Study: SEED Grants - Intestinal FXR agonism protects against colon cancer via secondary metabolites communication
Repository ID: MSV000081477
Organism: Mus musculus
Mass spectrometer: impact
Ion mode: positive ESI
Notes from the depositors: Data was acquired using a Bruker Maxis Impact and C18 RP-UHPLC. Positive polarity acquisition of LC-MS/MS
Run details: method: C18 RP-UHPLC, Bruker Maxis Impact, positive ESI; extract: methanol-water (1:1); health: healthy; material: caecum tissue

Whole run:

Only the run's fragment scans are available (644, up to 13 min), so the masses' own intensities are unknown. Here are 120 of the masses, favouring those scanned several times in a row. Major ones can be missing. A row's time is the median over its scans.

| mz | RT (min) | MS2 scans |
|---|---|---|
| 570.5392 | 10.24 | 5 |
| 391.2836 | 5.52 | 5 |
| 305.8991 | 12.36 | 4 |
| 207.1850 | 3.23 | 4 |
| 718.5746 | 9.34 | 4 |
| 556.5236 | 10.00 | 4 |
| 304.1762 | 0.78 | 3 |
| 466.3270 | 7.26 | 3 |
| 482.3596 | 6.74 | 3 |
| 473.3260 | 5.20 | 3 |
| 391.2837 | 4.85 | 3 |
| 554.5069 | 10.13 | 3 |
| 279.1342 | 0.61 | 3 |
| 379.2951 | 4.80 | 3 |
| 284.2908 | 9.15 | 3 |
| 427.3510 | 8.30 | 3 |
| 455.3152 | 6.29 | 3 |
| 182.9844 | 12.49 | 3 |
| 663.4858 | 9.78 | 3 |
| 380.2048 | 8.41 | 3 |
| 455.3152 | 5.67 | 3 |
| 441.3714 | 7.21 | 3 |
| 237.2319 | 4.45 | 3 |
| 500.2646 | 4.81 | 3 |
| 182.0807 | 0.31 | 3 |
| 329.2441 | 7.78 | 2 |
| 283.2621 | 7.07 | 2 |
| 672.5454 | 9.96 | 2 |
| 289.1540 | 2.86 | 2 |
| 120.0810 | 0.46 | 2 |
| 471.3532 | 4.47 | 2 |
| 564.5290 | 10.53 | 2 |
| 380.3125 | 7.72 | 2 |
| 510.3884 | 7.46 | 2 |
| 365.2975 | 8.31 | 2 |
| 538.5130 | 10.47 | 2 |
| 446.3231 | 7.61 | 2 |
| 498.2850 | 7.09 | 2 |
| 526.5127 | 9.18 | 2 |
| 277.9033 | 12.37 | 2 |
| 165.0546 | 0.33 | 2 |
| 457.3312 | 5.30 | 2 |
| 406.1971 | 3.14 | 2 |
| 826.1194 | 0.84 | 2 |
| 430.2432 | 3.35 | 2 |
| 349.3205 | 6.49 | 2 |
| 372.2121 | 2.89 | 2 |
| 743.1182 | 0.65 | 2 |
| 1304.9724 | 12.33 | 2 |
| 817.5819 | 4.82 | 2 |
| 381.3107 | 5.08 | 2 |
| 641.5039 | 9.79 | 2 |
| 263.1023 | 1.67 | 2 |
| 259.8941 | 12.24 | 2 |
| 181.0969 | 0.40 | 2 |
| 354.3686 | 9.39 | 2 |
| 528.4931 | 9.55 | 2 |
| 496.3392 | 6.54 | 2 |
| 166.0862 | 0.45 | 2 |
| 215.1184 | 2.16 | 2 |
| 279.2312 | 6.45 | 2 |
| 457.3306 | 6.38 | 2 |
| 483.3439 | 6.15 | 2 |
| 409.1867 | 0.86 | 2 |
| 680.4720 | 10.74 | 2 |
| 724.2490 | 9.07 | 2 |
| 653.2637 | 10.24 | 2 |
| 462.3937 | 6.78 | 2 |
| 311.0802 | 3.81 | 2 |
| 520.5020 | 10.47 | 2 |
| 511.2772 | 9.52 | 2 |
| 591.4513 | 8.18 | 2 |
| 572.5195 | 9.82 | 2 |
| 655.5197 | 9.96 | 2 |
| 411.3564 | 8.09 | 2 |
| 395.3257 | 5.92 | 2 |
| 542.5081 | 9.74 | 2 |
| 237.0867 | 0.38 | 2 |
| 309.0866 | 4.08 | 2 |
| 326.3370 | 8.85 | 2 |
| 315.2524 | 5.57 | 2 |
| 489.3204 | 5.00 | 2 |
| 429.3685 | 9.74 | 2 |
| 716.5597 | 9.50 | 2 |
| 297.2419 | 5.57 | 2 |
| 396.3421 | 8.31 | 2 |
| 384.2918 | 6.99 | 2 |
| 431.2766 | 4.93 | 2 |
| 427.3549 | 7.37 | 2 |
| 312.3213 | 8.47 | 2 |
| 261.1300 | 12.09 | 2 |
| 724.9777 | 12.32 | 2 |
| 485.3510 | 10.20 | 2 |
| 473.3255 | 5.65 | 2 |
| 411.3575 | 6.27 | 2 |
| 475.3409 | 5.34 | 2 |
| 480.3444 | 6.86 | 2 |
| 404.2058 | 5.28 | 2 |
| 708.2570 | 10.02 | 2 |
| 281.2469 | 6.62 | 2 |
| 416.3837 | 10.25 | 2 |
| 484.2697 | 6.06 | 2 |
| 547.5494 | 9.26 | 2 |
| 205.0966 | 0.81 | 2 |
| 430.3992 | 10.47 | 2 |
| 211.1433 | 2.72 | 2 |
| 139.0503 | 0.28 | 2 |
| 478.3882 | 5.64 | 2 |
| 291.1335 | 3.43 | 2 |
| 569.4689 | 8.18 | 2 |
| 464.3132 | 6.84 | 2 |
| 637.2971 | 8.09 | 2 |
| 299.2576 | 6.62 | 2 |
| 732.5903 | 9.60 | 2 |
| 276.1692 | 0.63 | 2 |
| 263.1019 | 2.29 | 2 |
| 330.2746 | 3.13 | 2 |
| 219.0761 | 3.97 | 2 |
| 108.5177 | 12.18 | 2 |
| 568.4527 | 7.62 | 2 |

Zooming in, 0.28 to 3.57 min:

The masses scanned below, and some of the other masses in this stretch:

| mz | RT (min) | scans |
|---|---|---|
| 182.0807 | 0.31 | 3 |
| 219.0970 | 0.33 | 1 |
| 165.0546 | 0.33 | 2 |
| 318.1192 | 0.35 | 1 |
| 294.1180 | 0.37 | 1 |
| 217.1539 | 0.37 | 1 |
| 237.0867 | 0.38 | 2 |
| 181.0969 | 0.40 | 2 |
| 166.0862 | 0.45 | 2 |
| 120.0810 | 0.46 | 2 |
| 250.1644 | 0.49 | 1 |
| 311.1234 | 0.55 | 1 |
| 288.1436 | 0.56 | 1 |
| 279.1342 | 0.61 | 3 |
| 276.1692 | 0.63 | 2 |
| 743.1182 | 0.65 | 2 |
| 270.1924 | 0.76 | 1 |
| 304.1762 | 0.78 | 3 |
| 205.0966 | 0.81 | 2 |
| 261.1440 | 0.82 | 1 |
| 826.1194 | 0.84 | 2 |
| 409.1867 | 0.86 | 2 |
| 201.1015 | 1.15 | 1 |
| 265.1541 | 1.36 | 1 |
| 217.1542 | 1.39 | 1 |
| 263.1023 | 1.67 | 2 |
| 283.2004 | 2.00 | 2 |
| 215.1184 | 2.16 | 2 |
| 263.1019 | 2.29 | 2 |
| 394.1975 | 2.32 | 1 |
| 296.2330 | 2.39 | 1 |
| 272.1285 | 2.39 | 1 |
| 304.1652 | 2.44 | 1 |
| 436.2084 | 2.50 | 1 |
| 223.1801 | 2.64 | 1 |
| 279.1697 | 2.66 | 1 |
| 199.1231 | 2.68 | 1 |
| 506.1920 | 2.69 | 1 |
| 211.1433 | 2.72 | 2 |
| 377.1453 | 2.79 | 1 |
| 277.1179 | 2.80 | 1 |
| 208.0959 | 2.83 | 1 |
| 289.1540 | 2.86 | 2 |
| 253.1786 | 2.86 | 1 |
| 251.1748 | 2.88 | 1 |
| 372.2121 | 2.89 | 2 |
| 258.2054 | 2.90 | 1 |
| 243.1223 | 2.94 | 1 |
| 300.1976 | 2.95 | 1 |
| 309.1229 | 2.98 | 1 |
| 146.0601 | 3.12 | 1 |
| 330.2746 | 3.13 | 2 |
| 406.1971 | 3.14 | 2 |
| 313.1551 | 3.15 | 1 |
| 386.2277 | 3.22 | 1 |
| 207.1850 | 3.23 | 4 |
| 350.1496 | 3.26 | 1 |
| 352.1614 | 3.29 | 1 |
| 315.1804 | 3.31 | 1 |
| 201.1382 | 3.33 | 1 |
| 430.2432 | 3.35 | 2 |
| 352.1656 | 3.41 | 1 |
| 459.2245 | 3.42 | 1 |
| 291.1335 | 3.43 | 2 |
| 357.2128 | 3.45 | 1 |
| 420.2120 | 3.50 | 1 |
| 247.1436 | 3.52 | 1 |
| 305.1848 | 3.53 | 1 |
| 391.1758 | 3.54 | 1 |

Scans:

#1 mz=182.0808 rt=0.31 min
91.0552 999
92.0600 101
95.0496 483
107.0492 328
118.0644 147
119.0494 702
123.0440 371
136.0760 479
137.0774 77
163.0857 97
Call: [M+H]+, C9H11NO3, C(N)(Cc1ccc(O)cc1)C(=O)O, Tyrosine [level 2]. Class: Organic acids and derivatives / Carboxylic acids and derivatives.
Peak assignments:
95.0496 C6H7O+ (*c1ccc(O)cc1)
107.0492 C7H7O+ hydroxybenzyl
119.0494 C8H7O+ (CH5NO2 lost)
123.0440 C7H7O2+ (C2H5NO lost)
136.0760 C8H10NO+ tyrosine immonium

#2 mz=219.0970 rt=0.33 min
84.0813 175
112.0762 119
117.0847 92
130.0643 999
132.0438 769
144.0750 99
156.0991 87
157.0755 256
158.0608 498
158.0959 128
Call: Low-mass fragments fit 112.0762 C6H10NO+, 84.0813 C5H10N+. Commonly read as 84.0813 (lysine or pipecolate immonium), though other structures fit. No confident formula. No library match.

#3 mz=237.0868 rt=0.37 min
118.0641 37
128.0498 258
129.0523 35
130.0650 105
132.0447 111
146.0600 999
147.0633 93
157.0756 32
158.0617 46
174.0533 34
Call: C11H13N2O4+; most likely C11H12N2O4 as [M+H]+. No structure assigned.
Peak assignments:
128.0498 C9H6N+
130.0650 C9H8N+
132.0447 C8H6NO+
146.0600 C9H8NO+ (C2H5NO3 lost)
Chance of each structure for C11H12N2O4 [M+H]+:
3-(3-hydroxy-2-oxo-2,3-dihydro-1H-indol-3-yl)-alanine, NC(CC1(O)C(=O)Nc2ccccc21)C(=O)O (31%)
O=C(O)C1CC2c3ccccc3N(O)C2(O)N1 (11%)
2-amino-3-(3,4-dihydroxyindol-3-yl)propanoic acid, NC(CC1(O)C=Nc2cccc(O)c21)C(=O)O (4%)
not listed (54%)

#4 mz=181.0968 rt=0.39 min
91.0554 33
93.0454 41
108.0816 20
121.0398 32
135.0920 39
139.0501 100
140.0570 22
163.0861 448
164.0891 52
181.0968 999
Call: Ion formula C9H13N2O2+; adduct and structure open.
Peak assignments:
93.0454 C5H5N2+ (C4H8O2 lost)
108.0816 C7H10N+ (C2H3NO2 lost)
121.0398 C6H5N2O+ (C3H8O lost)
135.0920 C8H11N2+ (CH2O2 lost)
139.0501 C6H7N2O2+ (C3H6 lost)
163.0861 C9H11N2O+ (H2O lost)
181.0968 C9H13N2O2+ (precursor)

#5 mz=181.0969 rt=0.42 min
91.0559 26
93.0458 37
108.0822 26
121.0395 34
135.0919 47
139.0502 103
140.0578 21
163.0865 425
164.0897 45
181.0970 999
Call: Ion formula C9H13N2O2+; adduct and structure open.
Peak assignments:
121.0395 C6H5N2O+ (C3H8O lost)
135.0919 C8H11N2+ (CH2O2 lost)
139.0502 C6H7N2O2+ (C3H6 lost)
163.0865 C9H11N2O+ (H2O lost)
181.0970 C9H13N2O2+ (precursor)

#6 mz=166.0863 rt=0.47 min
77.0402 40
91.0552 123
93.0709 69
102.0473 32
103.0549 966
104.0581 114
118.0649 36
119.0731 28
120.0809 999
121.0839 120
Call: Level 2: Phenylalanine | C9H11NO2 | [M+H]+ | NC(Cc1ccccc1)C(=O)O. Class: Carboxylic acids and derivatives.
Peak assignments:
103.0549 C8H7+ (CH5NO2 lost)
120.0809 C8H10N+ phenylalanine immonium

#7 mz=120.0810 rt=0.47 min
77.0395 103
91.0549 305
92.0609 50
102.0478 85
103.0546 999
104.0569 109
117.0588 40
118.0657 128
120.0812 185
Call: Ion formula C8H10N+; adduct and structure open.
Peak assignments:
77.0395 C6H5+ (C2H5N lost)
91.0549 C7H7+ (CH3N lost)
103.0546 C8H7+ (NH3 lost)
120.0812 C8H10N+ (precursor)

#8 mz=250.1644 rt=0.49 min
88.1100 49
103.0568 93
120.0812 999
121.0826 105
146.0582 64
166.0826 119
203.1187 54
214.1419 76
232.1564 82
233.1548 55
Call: Tentative composition C11H24NO5+. This ion alone may not settle the call.
Peak assignments:
120.0812 C8H10N+

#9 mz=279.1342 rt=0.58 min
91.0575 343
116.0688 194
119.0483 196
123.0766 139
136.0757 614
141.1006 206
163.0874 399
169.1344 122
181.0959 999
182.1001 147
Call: C14H19N2O4+; most likely C14H18N2O4 as [M+H]+. No structure assigned. This scan alone may not settle the call.
Peak assignments:
119.0483 C8H7O+
123.0766 C3H11N2O3+
136.0757 C8H10NO+
163.0874 C9H11N2O+
181.0959 C9H13N2O2+ (C5H6O2 lost)

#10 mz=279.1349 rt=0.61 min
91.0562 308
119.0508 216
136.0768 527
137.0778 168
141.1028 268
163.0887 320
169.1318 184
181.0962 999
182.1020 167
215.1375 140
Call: Ion formula C14H19N2O4+; adduct and structure open. This scan alone may not settle the call.

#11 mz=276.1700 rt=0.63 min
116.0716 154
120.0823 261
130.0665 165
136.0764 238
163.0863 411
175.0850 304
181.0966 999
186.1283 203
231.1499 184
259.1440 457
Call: C15H22N3O2+; most likely C15H21N3O2 as [M+H]+. No structure assigned.
Peak assignments:
136.0764 C8H10NO+
163.0863 C9H11N2O+
181.0966 C9H13N2O2+ (C6H9N lost)
186.1283 C13H16N+ (C2H6N2O2 lost)
231.1499 C14H19N2O+ (CH3NO lost)
259.1440 C15H19N2O2+ (NH3 lost)

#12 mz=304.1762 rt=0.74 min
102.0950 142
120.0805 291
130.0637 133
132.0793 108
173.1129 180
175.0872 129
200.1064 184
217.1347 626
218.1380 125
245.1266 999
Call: Likely N=C(N)NCCCC1NC(=O)C(Cc2ccccc2)NC1=O or a close isomer (C15H21N5O2, [M+H]+).
Peak assignments:
120.0805 C8H10N+
175.0872 C10H11N2O+
200.1064 C13H14NO+

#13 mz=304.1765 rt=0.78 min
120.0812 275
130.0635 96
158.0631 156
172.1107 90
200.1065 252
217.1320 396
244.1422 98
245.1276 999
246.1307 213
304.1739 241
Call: Likely N=C(N)NCCCC1NC(=O)C(Cc2ccccc2)NC1=O or a close isomer (C15H21N5O2, [M+H]+). Likely class: Carboxylic acids and derivatives. This scan alone may not settle the call.
Peak assignments:
120.0812 C8H10N+
200.1065 C13H14NO+
245.1276 C14H17N2O2+ (CH5N3 lost)

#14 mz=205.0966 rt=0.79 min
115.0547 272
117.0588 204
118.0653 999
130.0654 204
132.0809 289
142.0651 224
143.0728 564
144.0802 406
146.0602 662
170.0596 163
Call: [M+H]+ of Tryptophan (C11H12N2O2); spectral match. NC(Cc1c[nH]c2ccccc12)C(=O)O.
Peak assignments:
115.0547 C9H7+ (C2H6N2O2 lost)
118.0653 C8H8N+ (*c1c[nH]c2ccccc12)
130.0654 C9H8N+ indolylmethyl (quinolinium)
132.0809 C9H10N+ (*Cc1c[nH]c2ccccc12)
142.0651 C10H8N+ (CH5NO2 lost)
143.0728 C10H9N+•
144.0802 C10H10N+ (CH3NO2 lost)
146.0602 C9H8NO+ (C2H5NO lost)
170.0596 C11H8NO+ (H2O + NH3 lost)

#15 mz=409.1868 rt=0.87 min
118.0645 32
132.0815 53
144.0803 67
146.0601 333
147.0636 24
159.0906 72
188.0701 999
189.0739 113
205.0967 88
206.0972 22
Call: Ion formula C22H25N4O4+; adduct and structure open. Likely class: Indoles and derivatives.
Peak assignments:
132.0815 C9H10N+
144.0803 C10H10N+
146.0601 C9H8NO+
159.0906 C10H11N2+
188.0701 C11H10NO2+
205.0967 C11H13N2O2+

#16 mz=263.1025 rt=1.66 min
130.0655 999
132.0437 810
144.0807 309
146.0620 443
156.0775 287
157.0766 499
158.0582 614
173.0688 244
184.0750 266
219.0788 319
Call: Tentative composition C13H15N2O4+. This scan alone may not settle the call.
Peak assignments:
130.0655 C9H8N+
132.0437 C8H6NO+
144.0807 C10H10N+
157.0766 C10H9N2+
184.0750 C12H10NO+ (CH5NO3 lost)
Chance of each structure for C13H14N2O4 [M+H]+:
CC(=O)N1C(C(=O)O)CC2(O)c3ccccc3NC12 (21%)
not listed (79%)

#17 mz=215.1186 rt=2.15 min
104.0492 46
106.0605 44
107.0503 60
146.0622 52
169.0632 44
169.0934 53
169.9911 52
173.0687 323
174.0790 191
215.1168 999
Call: Ion formula C13H15N2O+; adduct and structure open. This scan alone may not settle the call.

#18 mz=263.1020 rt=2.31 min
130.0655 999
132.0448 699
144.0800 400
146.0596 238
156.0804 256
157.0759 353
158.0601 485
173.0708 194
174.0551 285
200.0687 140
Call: Tentative formulas, best first: C13H15N2O4+, score 0.72. The first would be C13H14N2O4 as [M+H]+. Under C13H15N2O4+: fragments: 174.0551 C10H8NO2+, 173.0708 C10H9N2O+, 158.0601 C10H8NO+, 157.0759 C10H9N2+, 156.0804 C11H10N+, 146.0596 C9H8NO+, 144.0800 C10H10N+, 132.0448 C8H6NO+, 130.0655 C9H8N+. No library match.

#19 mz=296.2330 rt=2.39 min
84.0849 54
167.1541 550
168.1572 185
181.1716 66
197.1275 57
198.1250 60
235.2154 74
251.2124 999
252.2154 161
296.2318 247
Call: Losses from the precursor: CH3NO to 251.2124. Low-mass fragments fit 167.1541 C10H19N2+. Tentative formulas, best first: C16H30N3O2+, score 0.17. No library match.

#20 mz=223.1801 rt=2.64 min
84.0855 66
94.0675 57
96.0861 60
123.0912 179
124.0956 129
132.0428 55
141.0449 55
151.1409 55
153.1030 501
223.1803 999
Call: Low-mass fragments fit 153.1030 C8H13N2O+, 123.0912 C7H11N2+. Tentative formulas, best first: C13H23N2O+, score 0.12. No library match.

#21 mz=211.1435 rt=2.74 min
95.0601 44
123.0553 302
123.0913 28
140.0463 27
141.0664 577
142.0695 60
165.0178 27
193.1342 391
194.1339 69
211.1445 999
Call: C11H19N2O2+; most likely C11H18N2O2 as [M+H]+. No structure assigned.
Peak assignments:
95.0601 C5H7N2+
123.0553 C6H7N2O+ (C5H12O lost)
123.0913 C7H11N2+ (C4H8O2 lost)
141.0664 C6H9N2O2+ (C5H10 lost)
193.1342 C11H17N2O+ (H2O lost)
211.1445 C11H19N2O2+ (precursor)
Chance of each structure for C11H18N2O2 [M+H]+:
Cc1cc(C(=O)OCCC(C)C)nn1C (in silico) (13%)
not listed (87%)

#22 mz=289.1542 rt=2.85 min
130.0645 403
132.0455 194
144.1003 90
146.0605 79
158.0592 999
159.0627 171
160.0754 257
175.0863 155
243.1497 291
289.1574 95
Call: C16H21N2O3+; most likely C16H20N2O3 as [M+H]+. No structure assigned. Likely class: Carboxylic acids and derivatives.
Peak assignments:
130.0645 C9H8N+
146.0605 C9H8NO+
158.0592 C10H8NO+
160.0754 C10H10NO+
175.0863 C10H11N2O+
243.1497 C15H19N2O+ (CH2O2 lost)
289.1574 C16H21N2O3+ (precursor)
Chance of each structure for C16H20N2O3 [M+H]+:
CC(C)CC1NC(C(=O)O)CC12C(=O)Nc1ccccc12 (in silico) (18%)
not listed (82%)

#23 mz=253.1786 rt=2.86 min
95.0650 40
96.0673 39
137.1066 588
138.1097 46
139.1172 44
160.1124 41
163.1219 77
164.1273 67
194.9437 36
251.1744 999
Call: No confident formula. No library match.

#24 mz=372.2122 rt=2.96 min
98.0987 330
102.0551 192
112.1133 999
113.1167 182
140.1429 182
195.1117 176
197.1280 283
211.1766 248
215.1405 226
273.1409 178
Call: Low-mass fragments fit 140.1429 C9H18N+, 102.0551 C4H8NO2+. No confident formula. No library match.

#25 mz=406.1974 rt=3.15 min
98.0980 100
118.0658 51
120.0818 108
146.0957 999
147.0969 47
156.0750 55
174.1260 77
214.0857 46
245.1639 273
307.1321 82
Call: Tentative composition C20H28N3O6+.
Peak assignments:
118.0658 C8H8N+
146.0957 C10H12N+
214.0857 C13H12NO2+
245.1639 C15H21N2O+

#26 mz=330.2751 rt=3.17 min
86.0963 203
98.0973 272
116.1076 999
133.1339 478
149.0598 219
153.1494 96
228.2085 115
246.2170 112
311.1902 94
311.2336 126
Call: Low-mass fragments fit 133.1339 C6H17N2O+, 116.1076 C6H14NO+, 98.0973 C6H12N+, 86.0963 C5H12N+. Commonly read as 86.0963 (leucine or isoleucine immonium), though other structures fit. Tentative formulas, best first: C17H36N3O3+, score 0.18. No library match.

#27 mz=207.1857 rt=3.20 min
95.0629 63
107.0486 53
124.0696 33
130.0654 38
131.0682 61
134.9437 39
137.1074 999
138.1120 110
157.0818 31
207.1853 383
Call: Tentative composition C13H23N2+. This spectrum alone may not be enough to confirm it.
Peak assignments:
137.1074 C8H13N2+ (C5H10 lost)
207.1853 C13H23N2+ (precursor)

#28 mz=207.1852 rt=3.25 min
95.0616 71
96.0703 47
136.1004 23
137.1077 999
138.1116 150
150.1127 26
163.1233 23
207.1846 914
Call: C13H23N2+; most likely C13H22N2 as [M+H]+. No structure assigned.
Peak assignments:
137.1077 C8H13N2+ (C5H10 lost)
207.1846 C13H23N2+ (precursor)

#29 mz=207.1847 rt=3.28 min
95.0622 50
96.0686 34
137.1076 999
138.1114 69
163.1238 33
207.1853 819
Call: C13H23N2+; most likely C13H22N2 as [M+H]+. No structure assigned.
Peak assignments:
137.1076 C8H13N2+ (C5H10 lost)

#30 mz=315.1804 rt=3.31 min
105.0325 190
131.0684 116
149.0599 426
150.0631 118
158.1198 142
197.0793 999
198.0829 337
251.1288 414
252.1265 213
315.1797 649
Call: Tentative composition C17H23N4O2+.

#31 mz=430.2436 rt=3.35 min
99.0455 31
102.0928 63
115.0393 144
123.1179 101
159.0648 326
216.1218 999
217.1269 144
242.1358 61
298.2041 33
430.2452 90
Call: [M+H]+ of C21H35NO8, probably COC(=O)CCC(=O)OCCN1C(C)(C)CC(OC(=O)CCC(=O)OC)CC1(C)C. Likely class: Carboxylic acids and derivatives.
Peak assignments:
115.0393 C5H7O3+ (*C(=O)CCC(=O)OC)
159.0648 C7H11O4+ (*CCOC(=O)CCC(=O)OC)
216.1218 C10H18NO4+
430.2452 C21H36NO8+ (precursor)
Chance of each structure for C21H35NO8 [M+H]+:
COC(=O)CCC(=O)OCCN1C(C)(C)CC(OC(=O)CCC(=O)OC)CC1(C)C (77%)
not listed (23%)

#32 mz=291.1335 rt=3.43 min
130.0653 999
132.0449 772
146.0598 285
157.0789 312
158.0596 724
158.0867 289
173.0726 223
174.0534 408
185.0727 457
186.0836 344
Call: C15H19N2O4+; most likely C15H18N2O4 as [M+H]+. No structure assigned.
Peak assignments:
130.0653 C9H8N+
132.0449 C8H6NO+
146.0598 C9H8NO+
158.0596 C10H8NO+

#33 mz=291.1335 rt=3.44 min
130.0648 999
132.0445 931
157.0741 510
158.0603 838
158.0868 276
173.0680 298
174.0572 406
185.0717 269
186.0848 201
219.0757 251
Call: C15H19N2O4+; most likely C15H18N2O4 as [M+H]+. No structure assigned.
Peak assignments:
130.0648 C9H8N+
132.0445 C8H6NO+
158.0603 C10H8NO+
185.0717 C11H9N2O+
219.0757 C11H11N2O3+ (C4H8O lost)

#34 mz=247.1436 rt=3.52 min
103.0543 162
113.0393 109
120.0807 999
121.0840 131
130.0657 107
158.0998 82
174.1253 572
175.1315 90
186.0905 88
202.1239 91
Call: Ion formula C14H19N2O2+; adduct and structure open.
Peak assignments:
103.0543 C8H7+
113.0393 C9H5+
120.0807 C8H10N+
130.0657 C9H8N+
186.0905 C12H12NO+ (C2H7NO lost)

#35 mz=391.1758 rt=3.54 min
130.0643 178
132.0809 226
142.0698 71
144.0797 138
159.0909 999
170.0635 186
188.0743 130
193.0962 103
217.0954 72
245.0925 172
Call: C22H22N4O3, [M+H]+: H-trp-trp-oh or an isomer (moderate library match). c1cccc2[nH]cc(CC(N)C(=O)NC(Cc3c[nH]c4ccccc34)C(=O)O)c12.
Peak assignments:
130.0643 C9H8N+
132.0809 C9H10N+
144.0797 C10H10N+
159.0909 C10H11N2+
245.0925 C13H13N2O3+

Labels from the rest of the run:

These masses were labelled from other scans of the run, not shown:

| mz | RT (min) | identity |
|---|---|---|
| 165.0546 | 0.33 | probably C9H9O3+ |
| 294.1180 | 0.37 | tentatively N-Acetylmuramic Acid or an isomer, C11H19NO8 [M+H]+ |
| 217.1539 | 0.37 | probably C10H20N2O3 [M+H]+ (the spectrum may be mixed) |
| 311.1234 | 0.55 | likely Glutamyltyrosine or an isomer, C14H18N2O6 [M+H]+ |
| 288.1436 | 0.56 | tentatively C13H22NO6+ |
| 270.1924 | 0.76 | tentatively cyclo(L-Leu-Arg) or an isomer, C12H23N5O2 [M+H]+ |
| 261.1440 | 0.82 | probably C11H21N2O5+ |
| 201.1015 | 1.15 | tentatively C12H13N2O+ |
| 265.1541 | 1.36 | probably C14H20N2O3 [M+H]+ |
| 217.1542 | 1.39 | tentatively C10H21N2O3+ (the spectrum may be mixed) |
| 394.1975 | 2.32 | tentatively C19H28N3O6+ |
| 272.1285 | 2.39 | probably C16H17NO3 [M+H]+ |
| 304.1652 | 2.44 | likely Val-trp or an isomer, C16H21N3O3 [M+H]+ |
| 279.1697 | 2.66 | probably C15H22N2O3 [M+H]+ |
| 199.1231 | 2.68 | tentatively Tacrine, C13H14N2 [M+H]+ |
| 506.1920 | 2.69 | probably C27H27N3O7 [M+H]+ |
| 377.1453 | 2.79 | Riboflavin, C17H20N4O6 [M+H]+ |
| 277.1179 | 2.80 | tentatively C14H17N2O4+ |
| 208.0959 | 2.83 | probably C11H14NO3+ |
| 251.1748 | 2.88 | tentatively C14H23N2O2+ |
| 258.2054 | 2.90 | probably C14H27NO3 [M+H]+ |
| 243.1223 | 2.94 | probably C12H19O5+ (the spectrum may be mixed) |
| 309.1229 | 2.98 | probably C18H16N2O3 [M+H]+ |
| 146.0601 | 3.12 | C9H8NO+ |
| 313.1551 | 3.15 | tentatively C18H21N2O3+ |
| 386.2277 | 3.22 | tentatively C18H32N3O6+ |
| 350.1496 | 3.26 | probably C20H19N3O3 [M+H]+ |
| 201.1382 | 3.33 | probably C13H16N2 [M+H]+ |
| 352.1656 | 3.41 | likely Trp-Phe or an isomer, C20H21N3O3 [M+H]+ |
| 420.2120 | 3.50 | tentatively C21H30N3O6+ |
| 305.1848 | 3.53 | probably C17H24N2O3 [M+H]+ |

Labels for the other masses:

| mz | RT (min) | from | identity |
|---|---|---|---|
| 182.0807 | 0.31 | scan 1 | putatively Tyrosine, C9H11NO3 [M+H]+ |
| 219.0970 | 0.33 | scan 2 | unassigned |
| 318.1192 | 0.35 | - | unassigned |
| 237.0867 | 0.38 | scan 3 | probably C11H12N2O4 [M+H]+ |
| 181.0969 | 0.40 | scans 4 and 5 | C9H13N2O2+ |
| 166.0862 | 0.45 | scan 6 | putatively Phenylalanine, C9H11NO2 [M+H]+ |
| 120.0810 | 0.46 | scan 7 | C8H10N+ |
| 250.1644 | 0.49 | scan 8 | tentatively C11H24NO5+ |
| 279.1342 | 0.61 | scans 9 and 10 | probably C14H18N2O4 [M+H]+ |
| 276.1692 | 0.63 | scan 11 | probably C15H21N3O2 [M+H]+ |
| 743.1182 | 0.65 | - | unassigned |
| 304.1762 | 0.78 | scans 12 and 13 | likely N=C(N)NCCCC1NC(=O)C(Cc2ccccc2)NC1=O or an isomer, C15H21N5O2 [M+H]+ |
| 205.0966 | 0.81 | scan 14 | putatively Tryptophan, C11H12N2O2 [M+H]+ |
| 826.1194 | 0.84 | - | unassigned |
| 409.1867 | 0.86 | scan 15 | C22H25N4O4+ |
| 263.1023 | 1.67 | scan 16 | tentatively C13H15N2O4+ |
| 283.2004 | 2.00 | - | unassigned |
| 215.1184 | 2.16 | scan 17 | probably C13H15N2O+ |
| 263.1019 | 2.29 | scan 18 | unassigned |
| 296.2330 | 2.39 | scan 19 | unassigned |
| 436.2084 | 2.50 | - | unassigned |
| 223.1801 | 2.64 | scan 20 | unassigned |
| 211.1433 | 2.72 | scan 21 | probably C11H18N2O2 [M+H]+ |
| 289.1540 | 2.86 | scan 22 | probably C16H20N2O3 [M+H]+ |
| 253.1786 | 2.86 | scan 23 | unassigned |
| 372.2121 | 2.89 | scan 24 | unassigned |
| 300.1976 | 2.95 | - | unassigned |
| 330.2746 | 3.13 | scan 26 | unassigned |
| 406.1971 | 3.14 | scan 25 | tentatively C20H28N3O6+ |
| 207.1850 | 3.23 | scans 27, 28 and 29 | probably C13H22N2 [M+H]+ |
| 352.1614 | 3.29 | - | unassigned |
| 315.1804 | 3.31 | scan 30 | tentatively C17H23N4O2+ |
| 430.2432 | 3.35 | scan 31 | likely COC(=O)CCC(=O)OCCN1C(C)(C)CC(OC(=O)CCC(=O)OC)CC1(C)C, C21H35NO8 [M+H]+, usually a lab contaminant |
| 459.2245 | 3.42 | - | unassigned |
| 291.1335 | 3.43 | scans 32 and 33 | probably C15H18N2O4 [M+H]+ |
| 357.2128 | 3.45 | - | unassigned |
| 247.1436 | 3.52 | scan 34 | C14H19N2O2+ |
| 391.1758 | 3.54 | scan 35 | tentatively H-trp-trp-oh or an isomer, C22H22N4O3 [M+H]+ |